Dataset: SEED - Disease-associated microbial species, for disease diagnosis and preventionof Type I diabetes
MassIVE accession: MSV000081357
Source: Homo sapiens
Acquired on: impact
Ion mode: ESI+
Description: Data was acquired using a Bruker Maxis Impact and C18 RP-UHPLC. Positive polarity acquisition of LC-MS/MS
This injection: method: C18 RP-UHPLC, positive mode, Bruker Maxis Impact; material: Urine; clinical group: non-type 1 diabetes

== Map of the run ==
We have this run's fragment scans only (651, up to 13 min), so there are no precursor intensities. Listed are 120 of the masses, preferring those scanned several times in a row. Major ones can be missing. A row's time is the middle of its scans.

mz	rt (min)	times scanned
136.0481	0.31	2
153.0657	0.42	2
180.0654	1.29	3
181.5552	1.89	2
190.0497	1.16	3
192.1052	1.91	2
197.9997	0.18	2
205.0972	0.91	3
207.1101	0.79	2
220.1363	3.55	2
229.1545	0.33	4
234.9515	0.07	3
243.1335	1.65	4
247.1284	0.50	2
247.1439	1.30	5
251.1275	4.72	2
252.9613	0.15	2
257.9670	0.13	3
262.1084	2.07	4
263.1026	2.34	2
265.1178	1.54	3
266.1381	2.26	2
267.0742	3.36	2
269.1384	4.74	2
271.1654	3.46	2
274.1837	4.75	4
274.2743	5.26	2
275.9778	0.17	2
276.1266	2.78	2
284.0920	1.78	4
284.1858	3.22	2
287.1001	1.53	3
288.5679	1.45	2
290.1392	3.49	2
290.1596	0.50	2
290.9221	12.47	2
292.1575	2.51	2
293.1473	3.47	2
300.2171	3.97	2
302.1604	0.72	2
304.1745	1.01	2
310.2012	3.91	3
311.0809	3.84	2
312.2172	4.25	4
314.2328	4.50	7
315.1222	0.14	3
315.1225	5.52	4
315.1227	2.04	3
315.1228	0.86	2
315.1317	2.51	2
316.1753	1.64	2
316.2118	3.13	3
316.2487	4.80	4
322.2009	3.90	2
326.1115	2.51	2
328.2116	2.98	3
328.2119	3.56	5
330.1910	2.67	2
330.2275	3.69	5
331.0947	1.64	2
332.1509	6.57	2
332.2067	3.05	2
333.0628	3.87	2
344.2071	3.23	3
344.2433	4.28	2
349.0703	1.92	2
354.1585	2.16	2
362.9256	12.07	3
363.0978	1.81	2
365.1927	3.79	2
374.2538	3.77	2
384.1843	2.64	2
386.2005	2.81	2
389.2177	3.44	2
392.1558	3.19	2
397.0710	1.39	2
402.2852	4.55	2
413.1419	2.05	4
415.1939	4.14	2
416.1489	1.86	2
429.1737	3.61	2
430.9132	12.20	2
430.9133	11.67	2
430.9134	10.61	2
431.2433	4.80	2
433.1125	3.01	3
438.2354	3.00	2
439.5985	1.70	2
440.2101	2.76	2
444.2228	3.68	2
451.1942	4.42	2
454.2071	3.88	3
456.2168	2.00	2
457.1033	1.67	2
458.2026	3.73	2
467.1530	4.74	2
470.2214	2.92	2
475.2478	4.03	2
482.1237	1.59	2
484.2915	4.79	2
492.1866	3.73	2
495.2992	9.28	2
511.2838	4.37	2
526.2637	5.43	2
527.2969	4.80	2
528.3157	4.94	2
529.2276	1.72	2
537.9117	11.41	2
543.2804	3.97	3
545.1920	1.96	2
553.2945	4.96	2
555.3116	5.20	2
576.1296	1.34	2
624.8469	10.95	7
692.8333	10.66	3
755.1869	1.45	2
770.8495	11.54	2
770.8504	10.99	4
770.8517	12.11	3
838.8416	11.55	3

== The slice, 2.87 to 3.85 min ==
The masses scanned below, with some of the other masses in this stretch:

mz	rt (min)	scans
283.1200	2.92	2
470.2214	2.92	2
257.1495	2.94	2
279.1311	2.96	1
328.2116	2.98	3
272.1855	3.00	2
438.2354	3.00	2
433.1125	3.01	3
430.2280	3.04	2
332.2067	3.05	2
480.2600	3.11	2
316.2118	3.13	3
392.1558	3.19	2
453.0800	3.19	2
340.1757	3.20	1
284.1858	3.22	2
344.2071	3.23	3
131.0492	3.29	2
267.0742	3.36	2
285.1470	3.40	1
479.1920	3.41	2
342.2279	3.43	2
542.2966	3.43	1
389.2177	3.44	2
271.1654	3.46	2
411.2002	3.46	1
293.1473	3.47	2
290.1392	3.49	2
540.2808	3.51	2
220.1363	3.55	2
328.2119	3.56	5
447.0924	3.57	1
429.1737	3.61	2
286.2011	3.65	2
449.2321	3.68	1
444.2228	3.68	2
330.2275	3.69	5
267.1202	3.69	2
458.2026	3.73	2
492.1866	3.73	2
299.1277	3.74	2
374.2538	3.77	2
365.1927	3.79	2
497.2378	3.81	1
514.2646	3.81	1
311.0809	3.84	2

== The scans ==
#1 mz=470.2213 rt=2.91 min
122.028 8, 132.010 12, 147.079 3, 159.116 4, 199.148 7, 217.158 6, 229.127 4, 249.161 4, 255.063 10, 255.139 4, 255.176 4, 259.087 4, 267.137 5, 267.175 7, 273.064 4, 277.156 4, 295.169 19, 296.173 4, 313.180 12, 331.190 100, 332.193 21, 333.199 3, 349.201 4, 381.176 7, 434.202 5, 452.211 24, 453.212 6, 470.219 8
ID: C23H36NO7S+; most likely C23H35NO7S as [M+H]+. No structure assigned.
Fragment ions: 122.028: C3H8NO2S+; 132.010: C4H6NO2S+; 199.148: C15H19+; 217.158: C15H21O+; 255.139: C17H19O2+; 267.175: C19H23O+; 295.169: C20H23O2+; 313.180: C20H25O3+; 331.190: C20H27O4+; 452.211: C23H34NO6S+ (H2O lost); 470.219: C23H36NO7S+ precursor

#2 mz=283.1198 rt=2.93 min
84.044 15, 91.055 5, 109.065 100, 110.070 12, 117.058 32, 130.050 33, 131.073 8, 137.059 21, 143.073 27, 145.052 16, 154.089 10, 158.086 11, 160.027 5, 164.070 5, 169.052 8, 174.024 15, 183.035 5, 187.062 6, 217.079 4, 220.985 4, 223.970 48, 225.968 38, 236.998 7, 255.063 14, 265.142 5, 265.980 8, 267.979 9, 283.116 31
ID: By mass alone: 109.065 C7H9O+, 84.044 C4H6NO+. Possible markers: 84.044 (glutamate or glutamine fragment).

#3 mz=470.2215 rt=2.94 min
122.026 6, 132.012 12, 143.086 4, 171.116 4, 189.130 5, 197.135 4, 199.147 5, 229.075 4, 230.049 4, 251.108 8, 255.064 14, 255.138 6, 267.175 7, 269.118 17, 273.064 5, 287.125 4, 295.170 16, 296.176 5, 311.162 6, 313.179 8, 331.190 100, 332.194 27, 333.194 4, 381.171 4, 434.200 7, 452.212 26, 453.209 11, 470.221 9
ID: C23H36NO7S+; most likely C23H35NO7S as [M+H]+. No structure assigned.
Fragment ions: 132.012: C4H6NO2S+; 143.086: C11H11+; 171.116: C13H15+; 189.130: C10H21OS+; 197.135: C12H21S+; 251.108: C17H15O2+; 255.138: C17H19O2+; 267.175: C19H23O+; 295.170: C20H23O2+; 313.179: C20H25O3+; 331.190: C20H27O4+; 434.200: C23H32NO5S+ (2 H2O lost); 452.212: C23H34NO6S+ (H2O lost); 470.221: C23H36NO7S+ precursor

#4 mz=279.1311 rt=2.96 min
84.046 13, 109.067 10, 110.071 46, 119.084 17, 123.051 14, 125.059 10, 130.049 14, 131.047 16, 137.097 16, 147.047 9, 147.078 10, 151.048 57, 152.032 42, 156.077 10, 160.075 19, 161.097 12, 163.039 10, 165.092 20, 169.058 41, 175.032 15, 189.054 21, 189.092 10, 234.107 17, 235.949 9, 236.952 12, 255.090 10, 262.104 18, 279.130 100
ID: C12H20N2NaO4+; most likely C12H20N2O4 as [M+Na]+. No structure assigned. Class: Carboxylic acids and derivatives.
Fragment ions: 125.059: C7H9O2+; 130.049: C5H8NO3+; 131.047: C7H8NaO+; 137.097: C9H13O+; 147.078: C8H12NaO+; 151.048: C5H8N2NaO2+; 152.032: C5H7NNaO3+; 156.077: C9H11NNa+; 160.075: C10H10NO+; 163.039: C9H7O3+; 165.092: C10H13O2+; 169.058: C5H10N2NaO3+; 189.092: C12H13O2+; 262.104: C12H17NNaO4+ (NH3 lost); 279.130: C12H20N2NaO4+ precursor
Chance of each structure for C12H20N2O4 [M+Na]+: C=CCCCCC(=O)NC(CCC(N)=O)C(=O)O (in silico), p=0.11; N(2)-[(2E)-3-methylhex-2-enoyl]-glutamine, CCCC(C)=CC(=O)NC(CCC(N)=O)C(=O)O, p=0.10; something else, p=0.79

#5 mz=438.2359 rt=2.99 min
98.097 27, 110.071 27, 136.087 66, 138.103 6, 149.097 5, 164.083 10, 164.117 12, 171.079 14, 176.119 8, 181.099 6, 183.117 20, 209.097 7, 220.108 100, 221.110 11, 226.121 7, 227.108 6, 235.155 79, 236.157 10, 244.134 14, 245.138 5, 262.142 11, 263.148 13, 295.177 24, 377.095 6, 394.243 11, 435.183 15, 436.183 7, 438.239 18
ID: By mass alone: 149.097 C10H13O+, 136.087 C7H10N3+, 110.071 C5H8N3+, 98.097 C6H12N+. Possible markers: 110.071 (histidine immonium).

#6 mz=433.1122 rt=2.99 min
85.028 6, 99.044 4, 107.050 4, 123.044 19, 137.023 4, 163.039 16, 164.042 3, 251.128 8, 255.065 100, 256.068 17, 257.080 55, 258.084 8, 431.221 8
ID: Composition C21H21O10+; not identified further.
Fragment ions: 85.028: C4H5O2+; 99.044: C5H7O2+; 107.050: C7H7O+; 123.044: C7H7O2+; 163.039: C9H7O3+; 255.065: C15H11O4+; 257.080: C15H13O4+

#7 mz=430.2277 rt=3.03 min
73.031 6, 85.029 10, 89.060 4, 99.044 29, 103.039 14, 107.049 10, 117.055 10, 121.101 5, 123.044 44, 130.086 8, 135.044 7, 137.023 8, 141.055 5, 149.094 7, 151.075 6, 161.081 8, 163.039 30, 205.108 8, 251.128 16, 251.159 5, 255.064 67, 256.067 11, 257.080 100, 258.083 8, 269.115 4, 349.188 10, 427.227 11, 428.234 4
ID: By mass alone: 121.101 C9H13+, 103.039 C4H7O3+, 85.029 C4H5O2+.

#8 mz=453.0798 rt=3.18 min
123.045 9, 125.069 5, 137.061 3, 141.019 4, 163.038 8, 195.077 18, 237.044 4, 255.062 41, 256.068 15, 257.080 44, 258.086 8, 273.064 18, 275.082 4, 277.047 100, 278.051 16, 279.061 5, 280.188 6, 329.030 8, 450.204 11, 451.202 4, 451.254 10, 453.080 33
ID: Ion formula probably C21H18NaO10+.
Fragment ions: 123.045: C7H7O2+; 141.019: C6H5O4+; 163.038: C9H7O3+; 255.062: C13H12NaO4+; 257.080: C13H14NaO4+; 277.047: C15H10NaO4+; 329.030: C16H9O8+; 453.080: C21H18NaO10+ precursor
Chance of each structure for C21H18O10 [M+Na]+: O=C(O)C1OC(Oc2cc(O)c3c(=O)cc(-c4ccccc4)oc3c2)C(O)C(O)C1O, p=0.04; Daidzein 4'-O-glucuronide, O=C(O)C1OC(Oc2ccc(-c3coc4cc(O)ccc4c3=O)cc2)C(O)C(O)C1O, p=0.04; daidzein-7-o-glucuronide, O=C(O)C1OC(Oc2ccc3c(=O)c(-c4ccc(O)cc4)coc3c2)C(O)C(O)C1O, p=0.03; something else, p=0.89

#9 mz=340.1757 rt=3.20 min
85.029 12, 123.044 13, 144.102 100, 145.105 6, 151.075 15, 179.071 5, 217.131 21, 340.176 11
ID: C17H26NO6+; most likely C17H25NO6 as [M+H]+. No structure assigned.
Fragment ions: 123.044: C7H7O2+; 144.102: C7H14NO2+; 151.075: C9H11O2+; 179.071: C10H11O3+; 340.176: C17H26NO6+ precursor
Chance of each structure for C17H25NO6 [M+H]+: COc1ccc(OC(C)C(=O)OC(CC(=O)[O-])C[N+](C)(C)C)cc1 (in silico), p=0.13; something else, p=0.87

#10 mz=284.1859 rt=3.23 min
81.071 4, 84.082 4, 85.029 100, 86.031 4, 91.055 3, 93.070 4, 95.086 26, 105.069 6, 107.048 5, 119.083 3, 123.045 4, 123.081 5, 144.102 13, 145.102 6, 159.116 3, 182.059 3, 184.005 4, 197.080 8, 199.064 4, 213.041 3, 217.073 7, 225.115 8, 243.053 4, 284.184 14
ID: Composition C15H26NO4+; not identified further.
Fragment ions: 84.082: C5H10N+; 85.029: C4H5O2+; 95.086: C7H11+; 105.069: C8H9+; 123.045: C7H7O2+; 123.081: C8H11O+; 144.102: C7H14NO2+; 197.080: C10H13O4+ (C5H13N lost); 284.184: C15H26NO4+ precursor

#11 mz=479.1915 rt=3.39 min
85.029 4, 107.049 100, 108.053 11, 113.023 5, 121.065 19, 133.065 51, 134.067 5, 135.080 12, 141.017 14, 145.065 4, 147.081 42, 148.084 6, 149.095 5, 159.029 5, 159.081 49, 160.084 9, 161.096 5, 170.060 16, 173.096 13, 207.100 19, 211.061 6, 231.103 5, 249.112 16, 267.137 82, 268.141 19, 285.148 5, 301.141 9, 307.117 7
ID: C24H31O10+; most likely C24H30O10 as [M+H]+. No structure assigned.
Fragment ions: 85.029: C4H5O2+; 107.049: C7H7O+; 113.023: C5H5O3+; 121.065: C8H9O+; 133.065: C9H9O+; 135.080: C9H11O+; 141.017: C6H5O4+; 145.065: C10H9O+; 147.081: C10H11O+; 159.029: C6H7O5+; 159.081: C11H11O+; 161.096: C11H13O+; 173.096: C12H13O+; 211.061: C10H11O5+; 249.112: C14H17O4+; 285.148: C18H21O3+; 307.117: C16H19O6+
Chance of each structure for C24H30O10 [M+H]+: Enterodiol glucuronide, O=C(O)C1OC(Oc2cccc(CC(CO)C(CO)Cc3cccc(O)c3)c2)C(O)C(O)C1O, p=0.11; something else, p=0.89

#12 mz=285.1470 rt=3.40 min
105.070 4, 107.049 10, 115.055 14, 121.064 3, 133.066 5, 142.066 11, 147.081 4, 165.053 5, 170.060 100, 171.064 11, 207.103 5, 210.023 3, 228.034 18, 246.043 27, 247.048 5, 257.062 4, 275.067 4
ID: By mass alone: 115.055 C9H7+, 107.049 C7H7O+.

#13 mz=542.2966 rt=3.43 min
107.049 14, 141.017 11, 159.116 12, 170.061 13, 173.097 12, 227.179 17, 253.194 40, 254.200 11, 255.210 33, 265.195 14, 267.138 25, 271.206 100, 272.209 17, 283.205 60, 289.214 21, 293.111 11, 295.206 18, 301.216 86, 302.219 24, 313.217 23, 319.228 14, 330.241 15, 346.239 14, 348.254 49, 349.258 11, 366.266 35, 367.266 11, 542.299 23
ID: Ion formula probably C27H44NO10+.
Fragment ions: 107.049: C7H7O+; 159.116: C12H15+; 170.061: C11H8NO+; 173.097: C12H13O+; 227.179: C17H23+; 253.194: C19H25+; 255.210: C19H27+; 265.195: C20H25+; 267.138: C18H19O2+; 271.206: C19H27O+; 283.205: C20H27O+; 295.206: C21H27O+; 301.216: C20H29O2+; 313.217: C21H29O2+; 330.241: C21H32NO2+; 346.239: C21H32NO3+; 348.254: C21H34NO3+; 542.299: C27H44NO10+ precursor

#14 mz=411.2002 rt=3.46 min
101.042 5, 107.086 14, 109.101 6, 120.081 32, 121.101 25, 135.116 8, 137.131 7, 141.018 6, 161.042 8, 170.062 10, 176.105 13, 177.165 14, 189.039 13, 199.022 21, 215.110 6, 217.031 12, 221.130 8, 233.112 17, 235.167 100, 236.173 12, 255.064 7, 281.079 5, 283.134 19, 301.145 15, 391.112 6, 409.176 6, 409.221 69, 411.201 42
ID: By mass alone: 135.116 C10H15+, 121.101 C9H13+, 120.081 C8H10N+, 109.101 C8H13+. Possible markers: 120.081 (phenylalanine immonium).

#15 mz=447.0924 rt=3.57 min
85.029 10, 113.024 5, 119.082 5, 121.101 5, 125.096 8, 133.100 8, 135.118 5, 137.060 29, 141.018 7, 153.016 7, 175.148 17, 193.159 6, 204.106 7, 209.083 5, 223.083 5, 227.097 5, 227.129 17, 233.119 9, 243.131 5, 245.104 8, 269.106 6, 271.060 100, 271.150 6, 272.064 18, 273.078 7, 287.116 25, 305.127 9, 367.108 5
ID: [M+H]+ of C21H18O11; a weak lead is apigenin-7-O-glucuronide, O=C(O)C1OC(Oc2cc(O)c3c(=O)cc(-c4ccc(O)cc4)oc3c2)C(O)C(O)C1O or something close to it. Class: Flavonoids.
Fragment ions: 85.029: C4H5O2+; 121.101: C9H13+; 137.060: C8H9O2+; 141.018: C6H5O4+; 271.060: C15H11O5+
Chance of each structure for C21H18O11 [M+H]+: apigenin-7-O-glucuronide, O=C(O)C1OC(Oc2cc(O)c3c(=O)cc(-c4ccc(O)cc4)oc3c2)C(O)C(O)C1O, p=0.06; O=C(O)C1OC(Oc2ccc(-c3cc(=O)c4c(O)cc(O)cc4o3)cc2)C(O)C(O)C1O, p=0.04; something else, p=0.90

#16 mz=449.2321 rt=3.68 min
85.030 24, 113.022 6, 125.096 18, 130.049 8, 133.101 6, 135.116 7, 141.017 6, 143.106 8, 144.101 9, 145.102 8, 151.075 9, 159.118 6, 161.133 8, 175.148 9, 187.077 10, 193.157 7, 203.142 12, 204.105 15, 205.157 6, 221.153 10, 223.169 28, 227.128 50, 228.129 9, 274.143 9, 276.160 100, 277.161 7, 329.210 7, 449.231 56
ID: By mass alone: 161.133 C12H17+, 145.102 C11H13+, 133.101 C10H13+.

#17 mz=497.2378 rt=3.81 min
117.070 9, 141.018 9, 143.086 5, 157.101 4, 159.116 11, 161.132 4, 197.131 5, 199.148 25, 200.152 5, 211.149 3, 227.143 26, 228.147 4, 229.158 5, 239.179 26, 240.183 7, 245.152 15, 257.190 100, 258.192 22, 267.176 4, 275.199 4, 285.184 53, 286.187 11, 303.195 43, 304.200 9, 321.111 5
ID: C25H37O10+; most likely C25H36O10 as [M+H]+. No structure assigned.
Fragment ions: 117.070: C9H9+; 141.018: C6H5O4+; 143.086: C11H11+; 159.116: C12H15+; 199.148: C15H19+; 227.143: C16H19O+; 229.158: C16H21O+; 239.179: C18H23+; 257.190: C18H25O+; 285.184: C19H25O2+; 303.195: C19H27O3+

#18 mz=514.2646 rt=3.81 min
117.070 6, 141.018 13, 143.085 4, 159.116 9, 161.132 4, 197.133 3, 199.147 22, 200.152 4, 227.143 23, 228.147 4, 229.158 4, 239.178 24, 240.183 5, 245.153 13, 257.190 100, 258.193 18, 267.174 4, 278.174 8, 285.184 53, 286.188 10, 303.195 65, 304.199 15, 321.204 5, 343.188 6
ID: Comes out with scan 17, and together they fit one molecule, C25H36O10, as [M+H]+ there and [M+NH4]+ here. The ion is then C25H40NO10+.
Fragment ions: 117.070: C9H9+; 141.018: C6H5O4+; 159.116: C12H15+; 161.132: C12H17+; 199.147: C15H19+; 227.143: C16H19O+; 245.153: C16H21O2+; 257.190: C18H25O+; 285.184: C19H25O2+; 303.195: C19H27O3+

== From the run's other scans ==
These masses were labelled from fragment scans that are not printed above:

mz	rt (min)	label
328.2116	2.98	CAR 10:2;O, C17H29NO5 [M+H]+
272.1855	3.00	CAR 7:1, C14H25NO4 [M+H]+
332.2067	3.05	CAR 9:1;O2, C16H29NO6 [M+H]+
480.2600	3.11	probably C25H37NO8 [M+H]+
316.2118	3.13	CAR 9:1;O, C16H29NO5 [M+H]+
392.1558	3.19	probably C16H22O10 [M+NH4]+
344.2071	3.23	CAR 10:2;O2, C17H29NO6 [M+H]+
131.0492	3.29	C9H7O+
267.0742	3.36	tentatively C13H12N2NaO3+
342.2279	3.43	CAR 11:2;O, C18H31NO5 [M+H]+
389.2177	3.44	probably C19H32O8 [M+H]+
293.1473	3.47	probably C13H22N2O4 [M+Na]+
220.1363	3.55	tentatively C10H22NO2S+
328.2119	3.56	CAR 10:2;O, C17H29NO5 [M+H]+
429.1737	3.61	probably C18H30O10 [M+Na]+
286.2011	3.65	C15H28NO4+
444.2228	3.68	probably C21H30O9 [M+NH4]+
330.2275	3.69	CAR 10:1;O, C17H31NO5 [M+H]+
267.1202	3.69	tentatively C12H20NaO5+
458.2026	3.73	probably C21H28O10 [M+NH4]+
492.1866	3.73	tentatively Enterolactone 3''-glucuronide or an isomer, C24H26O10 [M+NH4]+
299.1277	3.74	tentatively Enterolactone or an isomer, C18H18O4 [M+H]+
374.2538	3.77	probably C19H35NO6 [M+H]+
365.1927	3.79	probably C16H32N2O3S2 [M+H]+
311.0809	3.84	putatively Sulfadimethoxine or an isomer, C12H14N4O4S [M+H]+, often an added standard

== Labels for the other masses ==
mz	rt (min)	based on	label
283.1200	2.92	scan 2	no label
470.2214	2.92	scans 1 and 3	probably C23H35NO7S [M+H]+
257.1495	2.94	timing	probably [M+H]+ of the molecule that gives 279.1311 (C12H20N2O4)
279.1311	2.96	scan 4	probably C12H20N2O4 [M+Na]+
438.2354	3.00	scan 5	no label
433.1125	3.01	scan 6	C21H21O10+
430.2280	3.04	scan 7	no label
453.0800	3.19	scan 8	tentatively C21H18NaO10+
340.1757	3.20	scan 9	probably C17H25NO6 [M+H]+
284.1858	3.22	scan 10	C15H26NO4+
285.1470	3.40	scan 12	no label
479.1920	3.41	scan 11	probably C24H30O10 [M+H]+
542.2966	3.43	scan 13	tentatively C27H44NO10+
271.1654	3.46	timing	probably [M+H]+ of the molecule that gives 293.1473 (C13H22N2O4)
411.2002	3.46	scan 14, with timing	probably [M+Na]+ of the molecule that gives 389.2177 (C19H32O8)
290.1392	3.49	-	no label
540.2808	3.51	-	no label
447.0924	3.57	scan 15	tentatively apigenin-7-O-glucuronide or an isomer, C21H18O11 [M+H]+
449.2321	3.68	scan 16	no label
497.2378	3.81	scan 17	probably C25H36O10 [M+H]+
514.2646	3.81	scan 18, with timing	probably [M+NH4]+ of the molecule that gives 497.2378 (C25H36O10)

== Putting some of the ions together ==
- At 2.96 min, 2 masses probably come from one molecule, C12H20N2O4: 279.1311 [M+Na]+ and 257.1495 [M+H]+.
- At 3.44 min, 2 masses probably come from one molecule, C19H32O8: 389.2177 [M+H]+ and 411.2002 [M+Na]+.
- At 3.47 min, 2 masses probably come from one molecule, C13H22N2O4: 293.1473 [M+Na]+ and 271.1654 [M+H]+.
- At 3.81 min, 2 masses probably come from one molecule, C25H36O10: 497.2378 [M+H]+ and 514.2646 [M+NH4]+.